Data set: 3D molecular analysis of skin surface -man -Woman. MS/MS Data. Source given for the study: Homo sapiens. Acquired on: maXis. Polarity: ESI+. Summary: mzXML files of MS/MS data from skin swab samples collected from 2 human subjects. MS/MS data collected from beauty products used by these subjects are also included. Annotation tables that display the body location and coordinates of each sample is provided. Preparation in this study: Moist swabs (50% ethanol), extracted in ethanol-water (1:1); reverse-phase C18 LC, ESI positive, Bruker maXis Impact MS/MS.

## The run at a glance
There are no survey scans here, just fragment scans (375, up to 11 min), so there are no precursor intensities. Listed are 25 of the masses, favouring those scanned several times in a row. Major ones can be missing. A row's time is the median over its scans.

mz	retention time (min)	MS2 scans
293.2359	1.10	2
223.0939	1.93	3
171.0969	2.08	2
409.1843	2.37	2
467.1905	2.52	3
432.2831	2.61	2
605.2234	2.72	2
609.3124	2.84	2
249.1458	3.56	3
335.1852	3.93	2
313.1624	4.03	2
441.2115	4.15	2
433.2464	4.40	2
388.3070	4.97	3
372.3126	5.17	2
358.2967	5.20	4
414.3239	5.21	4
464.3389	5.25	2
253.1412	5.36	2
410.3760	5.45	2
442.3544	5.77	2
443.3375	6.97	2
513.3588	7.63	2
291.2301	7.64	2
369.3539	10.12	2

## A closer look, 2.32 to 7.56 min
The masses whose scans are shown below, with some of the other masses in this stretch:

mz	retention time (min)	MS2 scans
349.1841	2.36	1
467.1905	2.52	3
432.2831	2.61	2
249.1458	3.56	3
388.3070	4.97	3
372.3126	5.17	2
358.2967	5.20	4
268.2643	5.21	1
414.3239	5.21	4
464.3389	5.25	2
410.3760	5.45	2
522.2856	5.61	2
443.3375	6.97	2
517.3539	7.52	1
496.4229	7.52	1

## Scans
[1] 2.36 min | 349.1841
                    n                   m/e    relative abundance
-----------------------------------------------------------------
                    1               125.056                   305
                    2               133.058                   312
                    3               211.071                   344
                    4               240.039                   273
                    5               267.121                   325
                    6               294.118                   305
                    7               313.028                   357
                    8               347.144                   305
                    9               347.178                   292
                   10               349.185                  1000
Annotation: Best ion formula, uncertain: C14H30NaO8+. Another ion of the same compound would help confirm this. Much of the strong signal is not assigned to this ion.

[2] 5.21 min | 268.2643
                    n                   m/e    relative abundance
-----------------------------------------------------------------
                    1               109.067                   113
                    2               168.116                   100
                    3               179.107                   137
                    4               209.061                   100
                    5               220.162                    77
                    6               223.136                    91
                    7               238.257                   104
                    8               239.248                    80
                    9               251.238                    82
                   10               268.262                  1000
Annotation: Best ion formula, uncertain: C17H34NO+. Another ion of the same compound would help confirm this.

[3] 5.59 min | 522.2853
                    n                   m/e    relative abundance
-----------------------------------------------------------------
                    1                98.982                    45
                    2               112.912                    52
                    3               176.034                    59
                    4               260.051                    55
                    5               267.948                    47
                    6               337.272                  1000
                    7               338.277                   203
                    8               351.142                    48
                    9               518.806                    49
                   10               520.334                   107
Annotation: Best ion formula, uncertain: C24H45NO9P+. (p = 0.68).
Peak assignments: m/z 337.272 C21H37O3+; m/z 176.034 C9H6NO3+

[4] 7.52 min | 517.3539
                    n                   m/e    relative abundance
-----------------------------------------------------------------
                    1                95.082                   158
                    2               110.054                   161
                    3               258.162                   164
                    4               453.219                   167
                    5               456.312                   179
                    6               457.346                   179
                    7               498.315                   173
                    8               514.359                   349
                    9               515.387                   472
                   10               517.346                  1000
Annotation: Best ion formula, uncertain: C26H54KO7+. Another ion of the same compound would help confirm this. Much of the strong signal is not assigned to this ion.

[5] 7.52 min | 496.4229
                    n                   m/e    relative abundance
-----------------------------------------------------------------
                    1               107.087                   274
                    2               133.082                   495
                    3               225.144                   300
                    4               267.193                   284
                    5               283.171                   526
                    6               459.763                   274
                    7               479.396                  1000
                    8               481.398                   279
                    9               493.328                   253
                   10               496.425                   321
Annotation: Ion C26H58NO7+, likely [M+NH4]+ of C26H54O7; structure open. Much of the strong signal is not assigned to this ion.

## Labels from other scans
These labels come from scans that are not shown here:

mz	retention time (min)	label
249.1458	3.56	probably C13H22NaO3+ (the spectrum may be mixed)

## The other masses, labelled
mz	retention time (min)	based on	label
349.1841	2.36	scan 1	tentatively C14H30NaO8+ (the spectrum may be mixed)
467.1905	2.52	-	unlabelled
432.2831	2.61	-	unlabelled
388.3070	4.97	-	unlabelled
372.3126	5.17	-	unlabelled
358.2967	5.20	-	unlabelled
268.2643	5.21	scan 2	tentatively C17H34NO+
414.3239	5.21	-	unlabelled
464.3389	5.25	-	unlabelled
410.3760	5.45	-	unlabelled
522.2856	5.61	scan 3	tentatively C24H45NO9P+
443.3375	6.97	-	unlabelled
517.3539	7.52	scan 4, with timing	probably [M+K]+ of the molecule that gives 496.4229 (C26H54O7)
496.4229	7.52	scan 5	probably C26H54O7 [M+NH4]+ (the spectrum may be mixed)

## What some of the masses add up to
- At 7.52 min, 2 masses probably come from one molecule, C26H54O7: 496.4229 [M+NH4]+ and 517.3539 [M+K]+.